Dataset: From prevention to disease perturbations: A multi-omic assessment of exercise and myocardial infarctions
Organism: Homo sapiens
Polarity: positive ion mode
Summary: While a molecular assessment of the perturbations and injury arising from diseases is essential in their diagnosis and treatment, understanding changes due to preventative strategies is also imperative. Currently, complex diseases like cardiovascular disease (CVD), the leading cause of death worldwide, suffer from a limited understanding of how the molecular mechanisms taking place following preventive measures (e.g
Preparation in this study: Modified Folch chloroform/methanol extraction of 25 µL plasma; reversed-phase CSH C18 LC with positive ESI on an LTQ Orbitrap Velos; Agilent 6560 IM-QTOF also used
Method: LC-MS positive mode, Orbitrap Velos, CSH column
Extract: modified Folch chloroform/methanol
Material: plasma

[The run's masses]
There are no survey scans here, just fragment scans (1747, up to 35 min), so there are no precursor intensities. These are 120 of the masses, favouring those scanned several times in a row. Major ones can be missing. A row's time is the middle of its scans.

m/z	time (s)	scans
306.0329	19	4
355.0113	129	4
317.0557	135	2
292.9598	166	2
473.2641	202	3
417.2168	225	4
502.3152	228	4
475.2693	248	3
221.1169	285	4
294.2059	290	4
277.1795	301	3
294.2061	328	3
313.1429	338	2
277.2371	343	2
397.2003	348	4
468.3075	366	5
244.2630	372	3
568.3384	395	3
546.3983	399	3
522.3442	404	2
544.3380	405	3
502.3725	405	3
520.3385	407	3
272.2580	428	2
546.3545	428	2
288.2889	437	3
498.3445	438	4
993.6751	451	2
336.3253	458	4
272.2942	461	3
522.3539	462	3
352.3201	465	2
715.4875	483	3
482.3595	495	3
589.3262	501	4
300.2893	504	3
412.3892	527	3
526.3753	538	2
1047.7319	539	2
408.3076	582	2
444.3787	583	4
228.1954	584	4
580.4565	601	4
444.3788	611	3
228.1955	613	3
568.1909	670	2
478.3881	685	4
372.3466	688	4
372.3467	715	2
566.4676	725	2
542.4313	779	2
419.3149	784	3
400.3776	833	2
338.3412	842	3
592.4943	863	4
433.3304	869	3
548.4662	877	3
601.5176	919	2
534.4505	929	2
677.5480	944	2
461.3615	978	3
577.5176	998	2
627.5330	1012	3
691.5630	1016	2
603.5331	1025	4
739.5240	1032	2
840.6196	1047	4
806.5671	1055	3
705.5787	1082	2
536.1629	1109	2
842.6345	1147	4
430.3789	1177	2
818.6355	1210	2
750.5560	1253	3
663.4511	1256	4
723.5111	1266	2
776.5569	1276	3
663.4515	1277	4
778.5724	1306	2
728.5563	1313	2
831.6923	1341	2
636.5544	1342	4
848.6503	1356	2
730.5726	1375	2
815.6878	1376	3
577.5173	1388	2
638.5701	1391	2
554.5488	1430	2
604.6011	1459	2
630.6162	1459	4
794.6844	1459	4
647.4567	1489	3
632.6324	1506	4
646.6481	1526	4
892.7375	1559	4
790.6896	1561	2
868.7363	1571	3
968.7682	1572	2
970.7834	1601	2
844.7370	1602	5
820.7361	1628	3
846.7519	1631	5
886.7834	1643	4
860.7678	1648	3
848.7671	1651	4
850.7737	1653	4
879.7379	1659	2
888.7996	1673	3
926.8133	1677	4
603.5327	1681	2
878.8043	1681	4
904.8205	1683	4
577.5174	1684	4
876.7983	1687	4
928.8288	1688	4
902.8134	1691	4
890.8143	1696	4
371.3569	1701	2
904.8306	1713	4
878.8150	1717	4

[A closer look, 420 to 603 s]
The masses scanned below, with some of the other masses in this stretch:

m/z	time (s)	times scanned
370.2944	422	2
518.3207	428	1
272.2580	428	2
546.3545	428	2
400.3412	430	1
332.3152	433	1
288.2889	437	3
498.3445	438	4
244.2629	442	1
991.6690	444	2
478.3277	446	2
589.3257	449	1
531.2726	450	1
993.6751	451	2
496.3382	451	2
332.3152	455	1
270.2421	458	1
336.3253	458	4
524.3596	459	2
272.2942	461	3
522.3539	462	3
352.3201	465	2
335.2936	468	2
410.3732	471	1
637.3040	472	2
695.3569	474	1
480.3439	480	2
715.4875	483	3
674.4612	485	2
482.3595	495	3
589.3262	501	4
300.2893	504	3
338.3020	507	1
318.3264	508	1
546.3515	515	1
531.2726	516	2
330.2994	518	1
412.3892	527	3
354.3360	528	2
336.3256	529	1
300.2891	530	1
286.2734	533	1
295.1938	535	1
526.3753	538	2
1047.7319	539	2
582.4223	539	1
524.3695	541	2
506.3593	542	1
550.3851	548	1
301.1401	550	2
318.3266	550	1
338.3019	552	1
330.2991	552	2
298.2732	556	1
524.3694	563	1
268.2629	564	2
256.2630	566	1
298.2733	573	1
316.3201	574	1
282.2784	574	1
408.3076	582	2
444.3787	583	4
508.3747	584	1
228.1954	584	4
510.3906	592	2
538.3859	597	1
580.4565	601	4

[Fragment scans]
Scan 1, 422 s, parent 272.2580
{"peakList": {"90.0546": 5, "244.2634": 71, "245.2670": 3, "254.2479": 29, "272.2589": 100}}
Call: Likely formula C16H33NO2 ([M+H]+, ion C16H34NO2+).
Assigned peaks: m/z 272.2589 C16H34NO2+ (precursor); m/z 254.2479 C16H32NO+ (H2O lost); m/z 244.2634 C15H34NO+ (CO lost); m/z 90.0546 C3H8NO2+ (C13H26 lost)

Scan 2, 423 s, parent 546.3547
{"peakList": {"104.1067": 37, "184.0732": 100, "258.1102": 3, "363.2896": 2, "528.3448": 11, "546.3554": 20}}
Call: LPC 20:3, C28H52NO7P, [M+H]+; lysophosphatidylcholine by its class-specific fragments. Double-bond position and branching are not determined.
Assigned peaks: m/z 546.3554 C28H53NO7P+ (precursor); m/z 528.3448 C28H51NO6P+ (H2O lost); m/z 184.0732 C5H15NO4P+; m/z 104.1067 C5H14NO+

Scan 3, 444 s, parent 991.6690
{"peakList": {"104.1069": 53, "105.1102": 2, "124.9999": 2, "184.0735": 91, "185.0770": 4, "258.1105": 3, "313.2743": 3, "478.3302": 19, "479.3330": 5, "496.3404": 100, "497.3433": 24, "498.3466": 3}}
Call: The ion is C48H101N2O14P2+.
Assigned peaks: m/z 184.0735 C5H15NO4P+; m/z 104.1069 C5H14NO+

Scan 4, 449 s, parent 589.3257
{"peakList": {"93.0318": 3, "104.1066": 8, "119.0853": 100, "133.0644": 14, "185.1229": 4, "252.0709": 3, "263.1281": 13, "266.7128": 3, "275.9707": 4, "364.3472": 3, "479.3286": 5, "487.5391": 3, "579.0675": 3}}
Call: Fragments with one fitting formula: 119.0853 C9H11+, 104.1066 C5H14NO+. No confident formula. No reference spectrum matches.

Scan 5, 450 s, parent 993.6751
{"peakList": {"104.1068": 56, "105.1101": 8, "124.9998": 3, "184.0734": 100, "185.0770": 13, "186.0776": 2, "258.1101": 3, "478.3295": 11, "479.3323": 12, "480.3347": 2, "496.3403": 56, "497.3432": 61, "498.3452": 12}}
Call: Ion formula probably C48H101N2O14P2+. What was isolated is the M+2 isotope of that ion.

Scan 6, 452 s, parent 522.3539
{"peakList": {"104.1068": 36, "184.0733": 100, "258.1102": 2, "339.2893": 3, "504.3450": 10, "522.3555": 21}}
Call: LPC 18:1, C26H52NO7P, [M+H]+; lysophosphatidylcholine by its class-specific fragments.
Assigned peaks: m/z 522.3555 C26H53NO7P+ (precursor); m/z 504.3450 C26H51NO6P+ (H2O lost); m/z 184.0733 C5H15NO4P+; m/z 104.1068 C5H14NO+

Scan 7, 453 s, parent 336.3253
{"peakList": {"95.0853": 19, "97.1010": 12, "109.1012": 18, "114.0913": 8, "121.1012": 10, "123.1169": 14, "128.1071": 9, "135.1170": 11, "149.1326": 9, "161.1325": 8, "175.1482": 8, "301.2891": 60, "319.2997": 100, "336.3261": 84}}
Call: The ion is C22H42NO+.
Assigned peaks: m/z 336.3261 C22H42NO+ (precursor); m/z 319.2997 C22H39O+ (NH3 lost); m/z 301.2891 C22H37+ (H2O + NH3 lost); m/z 175.1482 C13H19+; m/z 161.1325 C12H17+; m/z 149.1326 C11H17+ (C11H25NO lost); m/z 135.1170 C10H15+; m/z 128.1071 C7H14NO+; m/z 123.1169 C9H15+; m/z 121.1012 C9H13+; m/z 114.0913 C6H12NO+; m/z 109.1012 C8H13+; m/z 97.1010 C7H13+; m/z 95.0853 C7H11+

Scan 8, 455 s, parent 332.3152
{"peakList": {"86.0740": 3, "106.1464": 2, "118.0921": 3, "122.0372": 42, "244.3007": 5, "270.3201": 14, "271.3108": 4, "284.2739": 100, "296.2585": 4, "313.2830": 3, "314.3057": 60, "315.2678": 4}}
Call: The ion is C19H42NO3+.

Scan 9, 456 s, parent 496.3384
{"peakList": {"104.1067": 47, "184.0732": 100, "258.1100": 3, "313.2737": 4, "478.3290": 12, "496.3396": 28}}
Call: Lipid: LPC 16:0 (C24H50NO7P, [M+H]+). The spectrum gives chain length, not branching or attachment site.
Assigned peaks: m/z 496.3396 C24H51NO7P+ (precursor); m/z 478.3290 C24H49NO6P+ (H2O lost); m/z 184.0732 C5H15NO4P+; m/z 104.1067 C5H14NO+

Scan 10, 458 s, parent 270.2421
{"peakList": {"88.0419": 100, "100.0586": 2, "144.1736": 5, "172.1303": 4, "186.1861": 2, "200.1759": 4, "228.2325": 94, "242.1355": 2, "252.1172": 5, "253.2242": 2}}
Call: Ion formula probably C16H32NO2+.

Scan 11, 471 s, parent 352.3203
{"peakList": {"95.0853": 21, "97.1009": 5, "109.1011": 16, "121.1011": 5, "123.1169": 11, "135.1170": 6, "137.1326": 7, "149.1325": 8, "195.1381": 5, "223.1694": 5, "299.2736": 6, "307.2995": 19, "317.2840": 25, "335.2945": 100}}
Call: The ion is C22H42NO2+.
Assigned peaks: m/z 335.2945 C22H39O2+ (NH3 lost); m/z 317.2840 C22H37O+ (H2O + NH3 lost); m/z 307.2995 C21H39O+ (CH3NO lost); m/z 299.2736 C22H35+ (2 H2O + NH3 lost); m/z 223.1694 C14H23O2+ (C8H19N lost); m/z 195.1381 C12H19O2+ (C10H23N lost); m/z 149.1325 C11H17+; m/z 137.1326 C10H17+; m/z 135.1170 C10H15+; m/z 123.1169 C9H15+; m/z 121.1011 C9H13+; m/z 109.1011 C8H13+; m/z 97.1009 C7H13+; m/z 95.0853 C7H11+

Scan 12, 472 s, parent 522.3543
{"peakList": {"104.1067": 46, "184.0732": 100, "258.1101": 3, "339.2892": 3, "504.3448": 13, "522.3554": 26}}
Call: Level 3: LPC 18:1 | C26H52NO7P | [M+H]+. The chain is known only by its carbons and double bonds.
Assigned peaks: m/z 522.3554 C26H53NO7P+ (precursor); m/z 504.3448 C26H51NO6P+ (H2O lost); m/z 184.0732 C5H15NO4P+; m/z 104.1067 C5H14NO+

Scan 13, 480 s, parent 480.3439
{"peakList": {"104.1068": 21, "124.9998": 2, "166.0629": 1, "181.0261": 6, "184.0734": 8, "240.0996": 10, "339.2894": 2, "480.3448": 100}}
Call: Likely formula C24H50NO6P ([M+H]+, ion C24H51NO6P+).
Assigned peaks: m/z 480.3448 C24H51NO6P+ (precursor); m/z 339.2894 C21H39O3+; m/z 240.0996 C8H19NO5P+; m/z 184.0734 C5H15NO4P+; m/z 181.0261 C5H10O5P+; m/z 166.0629 C5H13NO3P+; m/z 124.9998 C2H6O4P+; m/z 104.1068 C5H14NO+

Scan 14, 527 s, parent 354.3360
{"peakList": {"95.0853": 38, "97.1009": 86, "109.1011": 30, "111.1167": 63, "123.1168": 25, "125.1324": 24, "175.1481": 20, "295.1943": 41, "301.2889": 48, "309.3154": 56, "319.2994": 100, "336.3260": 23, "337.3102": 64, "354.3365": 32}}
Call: Likely formula C22H43NO2 ([M+H]+, ion C22H44NO2+).
Assigned peaks: m/z 354.3365 C22H44NO2+ (precursor); m/z 337.3102 C22H41O2+ (NH3 lost); m/z 336.3260 C22H42NO+ (H2O lost); m/z 319.2994 C22H39O+ (H2O + NH3 lost); m/z 309.3154 C21H41O+ (CH3NO lost); m/z 301.2889 C22H37+ (2 H2O + NH3 lost); m/z 175.1481 C13H19+; m/z 125.1324 C9H17+; m/z 123.1168 C9H15+; m/z 111.1167 C8H15+; m/z 109.1011 C8H13+; m/z 97.1009 C7H13+; m/z 95.0853 C7H11+

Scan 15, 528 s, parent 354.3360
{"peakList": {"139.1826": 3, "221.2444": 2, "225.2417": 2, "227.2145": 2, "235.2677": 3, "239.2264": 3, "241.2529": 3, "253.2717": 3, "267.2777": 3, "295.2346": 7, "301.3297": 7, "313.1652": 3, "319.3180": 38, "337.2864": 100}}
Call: The ion is C22H44NO2+. This scan alone may not settle the call. Much of the strong signal is not assigned to this ion.

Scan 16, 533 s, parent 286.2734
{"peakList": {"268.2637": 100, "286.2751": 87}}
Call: Likely formula C17H35NO2 ([M+H]+, ion C17H36NO2+).
Assigned peaks: m/z 286.2751 C17H36NO2+ (precursor); m/z 268.2637 C17H34NO+ (H2O lost)

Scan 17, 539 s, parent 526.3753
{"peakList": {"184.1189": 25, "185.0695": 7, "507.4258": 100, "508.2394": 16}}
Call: Ion formula probably C26H55NO7P+. What was isolated is the M+2 isotope of that ion.

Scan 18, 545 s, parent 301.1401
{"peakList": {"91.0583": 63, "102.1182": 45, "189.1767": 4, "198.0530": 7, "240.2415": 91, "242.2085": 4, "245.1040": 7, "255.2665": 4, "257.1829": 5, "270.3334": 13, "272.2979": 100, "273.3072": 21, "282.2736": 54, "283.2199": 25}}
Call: Ion formula probably C16H22NaO4+. This scan alone may not settle the call. Much of the strong signal is not assigned to this ion.

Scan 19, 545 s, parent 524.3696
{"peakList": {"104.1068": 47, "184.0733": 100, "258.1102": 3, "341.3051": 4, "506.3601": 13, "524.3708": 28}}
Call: Lipid: LPC 18:0 (C26H54NO7P, [M+H]+). Branching and the place of the chain on the backbone are not determined.
Assigned peaks: m/z 524.3708 C26H55NO7P+ (precursor); m/z 506.3601 C26H53NO6P+ (H2O lost); m/z 184.0733 C5H15NO4P+; m/z 104.1068 C5H14NO+

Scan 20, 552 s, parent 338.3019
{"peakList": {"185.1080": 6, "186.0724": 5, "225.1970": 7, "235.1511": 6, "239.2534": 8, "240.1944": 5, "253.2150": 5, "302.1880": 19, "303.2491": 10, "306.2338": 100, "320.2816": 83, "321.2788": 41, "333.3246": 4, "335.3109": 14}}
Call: Ion formula probably C19H41NNaO2+. This ion alone may not settle the call.

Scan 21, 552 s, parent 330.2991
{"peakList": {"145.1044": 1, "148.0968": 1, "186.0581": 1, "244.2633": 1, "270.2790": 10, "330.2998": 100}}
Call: The ion is C19H40NO3+.
Assigned peaks: m/z 330.2998 C19H40NO3+ (precursor); m/z 270.2790 C17H36NO+ (C2H4O2 lost); m/z 244.2633 C15H34NO+ (C4H6O2 lost); m/z 148.0968 C6H14NO3+ (C13H26 lost)

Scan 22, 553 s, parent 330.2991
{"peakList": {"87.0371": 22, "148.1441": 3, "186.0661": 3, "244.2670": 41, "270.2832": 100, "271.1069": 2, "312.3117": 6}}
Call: Ion formula probably C19H40NO3+. Much of the strong signal is not assigned to this ion.

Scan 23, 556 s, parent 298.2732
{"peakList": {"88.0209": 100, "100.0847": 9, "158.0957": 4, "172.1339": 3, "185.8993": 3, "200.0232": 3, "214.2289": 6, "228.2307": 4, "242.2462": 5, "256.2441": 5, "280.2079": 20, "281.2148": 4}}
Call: The ion is C18H36NO2+.

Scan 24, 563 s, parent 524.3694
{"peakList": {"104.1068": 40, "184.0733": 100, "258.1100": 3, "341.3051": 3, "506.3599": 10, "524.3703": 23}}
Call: Fragments are those of a lysophosphatidylcholine. Mass fits LPC 18:0, C26H54NO7P, as [M+H]+.
Assigned peaks: m/z 524.3703 C26H55NO7P+ (precursor); m/z 506.3599 C26H53NO6P+ (H2O lost); m/z 184.0733 C5H15NO4P+; m/z 104.1068 C5H14NO+

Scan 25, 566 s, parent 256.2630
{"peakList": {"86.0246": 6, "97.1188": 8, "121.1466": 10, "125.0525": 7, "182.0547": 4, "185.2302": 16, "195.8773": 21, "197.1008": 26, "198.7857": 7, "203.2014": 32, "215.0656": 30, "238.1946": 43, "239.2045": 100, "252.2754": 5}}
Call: Ion formula probably C16H34NO+. Much of the strong signal is not assigned to this ion.

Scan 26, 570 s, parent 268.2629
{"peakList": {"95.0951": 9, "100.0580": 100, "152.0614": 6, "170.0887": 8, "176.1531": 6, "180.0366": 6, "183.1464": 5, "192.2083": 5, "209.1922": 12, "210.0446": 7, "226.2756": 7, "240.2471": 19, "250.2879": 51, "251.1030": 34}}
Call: Ion formula probably C17H34NO+. This scan alone may not settle the call. Much of the strong signal is not assigned to this ion.

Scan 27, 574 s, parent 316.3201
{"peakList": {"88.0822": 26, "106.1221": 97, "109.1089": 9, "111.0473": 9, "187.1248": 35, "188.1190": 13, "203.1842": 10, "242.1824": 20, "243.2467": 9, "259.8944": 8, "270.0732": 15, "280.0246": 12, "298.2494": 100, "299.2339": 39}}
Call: Ion formula probably C19H42NO2+.

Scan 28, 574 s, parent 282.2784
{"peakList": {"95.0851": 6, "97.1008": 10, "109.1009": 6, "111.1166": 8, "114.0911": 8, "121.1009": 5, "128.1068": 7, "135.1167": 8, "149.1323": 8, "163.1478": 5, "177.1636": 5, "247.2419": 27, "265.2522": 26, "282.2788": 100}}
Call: Tentatively the lipid FA 18:1 amide (C18H35NO, [M+H]+).
Assigned peaks: m/z 282.2788 C18H36NO+ (precursor); m/z 265.2522 C18H33O+ (NH3 lost); m/z 247.2419 C18H31+ (H2O + NH3 lost); m/z 149.1323 C11H17+; m/z 135.1167 C10H15+; m/z 128.1068 C7H14NO+ (C11H22 lost); m/z 121.1009 C9H13+; m/z 114.0911 C6H12NO+ (C12H24 lost); m/z 111.1166 C8H15+ (C10H21NO lost); m/z 109.1009 C8H13+ (C10H23NO lost); m/z 97.1008 C7H13+ (C11H23NO lost); m/z 95.0851 C7H11+ (C11H25NO lost)

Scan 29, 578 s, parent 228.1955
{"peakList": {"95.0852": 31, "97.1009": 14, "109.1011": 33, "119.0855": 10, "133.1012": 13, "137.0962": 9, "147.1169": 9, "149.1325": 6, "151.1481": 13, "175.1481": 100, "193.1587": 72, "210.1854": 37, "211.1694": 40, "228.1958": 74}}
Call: The ion is C13H26NO2+.
Assigned peaks: m/z 228.1958 C13H26NO2+ (precursor); m/z 211.1694 C13H23O2+ (NH3 lost); m/z 210.1854 C13H24NO+ (H2O lost); m/z 193.1587 C13H21O+ (H2O + NH3 lost); m/z 175.1481 C13H19+ (2 H2O + NH3 lost); m/z 151.1481 C11H19+ (C2H7NO2 lost); m/z 149.1325 C11H17+; m/z 147.1169 C11H15+; m/z 133.1012 C10H13+; m/z 119.0855 C9H11+; m/z 109.1011 C8H13+ (C5H13NO2 lost); m/z 97.1009 C7H13+ (C6H13NO2 lost); m/z 95.0852 C7H11+ (C6H15NO2 lost)

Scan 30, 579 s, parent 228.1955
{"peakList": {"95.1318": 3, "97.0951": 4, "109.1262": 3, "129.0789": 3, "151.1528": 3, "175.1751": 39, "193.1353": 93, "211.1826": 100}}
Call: Ion formula probably C13H26NO2+. Much of the strong signal is not assigned to this ion.

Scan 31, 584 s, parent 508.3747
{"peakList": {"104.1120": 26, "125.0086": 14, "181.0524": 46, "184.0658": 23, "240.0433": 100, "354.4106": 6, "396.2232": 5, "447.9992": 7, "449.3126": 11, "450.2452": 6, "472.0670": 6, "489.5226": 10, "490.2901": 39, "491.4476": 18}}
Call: Ion formula probably C26H55NO6P+.

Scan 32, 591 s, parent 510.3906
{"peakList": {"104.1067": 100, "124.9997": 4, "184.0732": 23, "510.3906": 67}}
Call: Likely the lipid LPC O-18:0 (C26H56NO6P, [M+H]+).
Assigned peaks: m/z 510.3906 C26H57NO6P+ (precursor); m/z 184.0732 C5H15NO4P+; m/z 104.1067 C5H14NO+

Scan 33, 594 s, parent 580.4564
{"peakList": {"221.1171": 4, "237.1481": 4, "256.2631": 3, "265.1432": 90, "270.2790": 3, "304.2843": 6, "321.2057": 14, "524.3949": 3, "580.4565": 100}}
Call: Ion formula probably C34H62NO6+. This scan alone may not settle the call.
Assigned peaks: m/z 580.4565 C34H62NO6+ (precursor); m/z 321.2057 C19H29O4+; m/z 304.2843 C17H38NO3+; m/z 265.1432 C15H21O4+; m/z 237.1481 C14H21O3+; m/z 221.1171 C13H17O3+

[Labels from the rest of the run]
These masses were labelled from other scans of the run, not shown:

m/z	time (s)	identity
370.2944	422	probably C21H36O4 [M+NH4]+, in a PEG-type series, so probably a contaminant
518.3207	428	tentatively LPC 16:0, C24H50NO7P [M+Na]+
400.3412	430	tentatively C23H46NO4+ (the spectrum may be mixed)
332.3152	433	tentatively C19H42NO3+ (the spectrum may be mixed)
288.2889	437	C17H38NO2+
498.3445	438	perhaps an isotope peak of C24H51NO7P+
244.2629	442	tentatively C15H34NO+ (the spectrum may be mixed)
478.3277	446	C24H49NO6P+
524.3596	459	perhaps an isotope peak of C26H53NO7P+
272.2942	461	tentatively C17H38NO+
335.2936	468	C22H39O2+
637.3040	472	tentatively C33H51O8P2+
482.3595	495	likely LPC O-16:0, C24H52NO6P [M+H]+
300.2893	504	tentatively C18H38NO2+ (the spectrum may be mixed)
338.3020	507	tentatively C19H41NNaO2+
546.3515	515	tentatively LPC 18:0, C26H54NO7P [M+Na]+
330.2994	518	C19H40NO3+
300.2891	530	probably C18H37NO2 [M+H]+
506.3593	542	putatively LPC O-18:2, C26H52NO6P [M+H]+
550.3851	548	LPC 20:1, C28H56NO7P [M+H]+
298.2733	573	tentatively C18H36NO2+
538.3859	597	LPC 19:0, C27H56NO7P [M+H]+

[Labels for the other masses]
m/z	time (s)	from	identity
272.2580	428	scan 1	probably C16H33NO2 [M+H]+
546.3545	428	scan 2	LPC 20:3, C28H52NO7P [M+H]+
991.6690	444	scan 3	C48H101N2O14P2+
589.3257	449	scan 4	unknown
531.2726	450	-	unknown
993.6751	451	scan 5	perhaps an isotope peak of C48H101N2O14P2+
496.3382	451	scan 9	LPC 16:0, C24H50NO7P [M+H]+
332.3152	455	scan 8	probably C19H42NO3+
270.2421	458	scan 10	tentatively C16H32NO2+
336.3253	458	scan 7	C22H42NO+
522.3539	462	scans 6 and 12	LPC 18:1, C26H52NO7P [M+H]+
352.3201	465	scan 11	C22H42NO2+
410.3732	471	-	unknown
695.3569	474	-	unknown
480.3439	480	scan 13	probably C24H50NO6P [M+H]+
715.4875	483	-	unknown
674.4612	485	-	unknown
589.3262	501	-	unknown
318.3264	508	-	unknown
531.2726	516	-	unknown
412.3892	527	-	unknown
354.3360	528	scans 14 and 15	probably C22H43NO2 [M+H]+
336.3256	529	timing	probably [M+H-H2O]+ of the molecule that gives 354.3360 (C22H43NO2)
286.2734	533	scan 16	probably C17H35NO2 [M+H]+
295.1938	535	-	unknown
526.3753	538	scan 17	perhaps an isotope peak of C26H55NO7P+
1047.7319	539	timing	probably [2M+H]+ of the molecule that gives 524.3695 (LPC 18:0)
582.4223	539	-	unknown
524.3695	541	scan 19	LPC 18:0, C26H54NO7P [M+H]+
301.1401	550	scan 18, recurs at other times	tentatively C16H22NaO4+ (the spectrum may be mixed) (perhaps background, or a peak's tail)
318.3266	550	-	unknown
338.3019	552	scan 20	tentatively C19H41NNaO2+
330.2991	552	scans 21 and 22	C19H40NO3+
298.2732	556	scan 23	probably C18H36NO2+
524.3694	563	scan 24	LPC 18:0, C26H54NO7P [M+H]+
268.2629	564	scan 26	tentatively C17H34NO+ (the spectrum may be mixed)
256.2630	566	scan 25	tentatively C16H34NO+ (the spectrum may be mixed)
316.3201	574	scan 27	tentatively C19H42NO2+
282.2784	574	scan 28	tentatively FA 18:1 amide, C18H35NO [M+H]+, usually a lab contaminant
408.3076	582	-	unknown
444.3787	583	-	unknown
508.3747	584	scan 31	tentatively C26H55NO6P+
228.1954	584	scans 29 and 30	C13H26NO2+
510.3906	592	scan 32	likely LPC O-18:0, C26H56NO6P [M+H]+
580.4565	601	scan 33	tentatively C34H62NO6+

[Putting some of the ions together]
- At 528 s, 2 masses probably come from one molecule, C22H43NO2: 354.3360 [M+H]+ and 336.3256 [M+H-H2O]+.
- At 541 s, 2 masses probably come from one molecule, LPC 18:0 (C26H54NO7P): 524.3695 [M+H]+ and 1047.7319 [2M+H]+.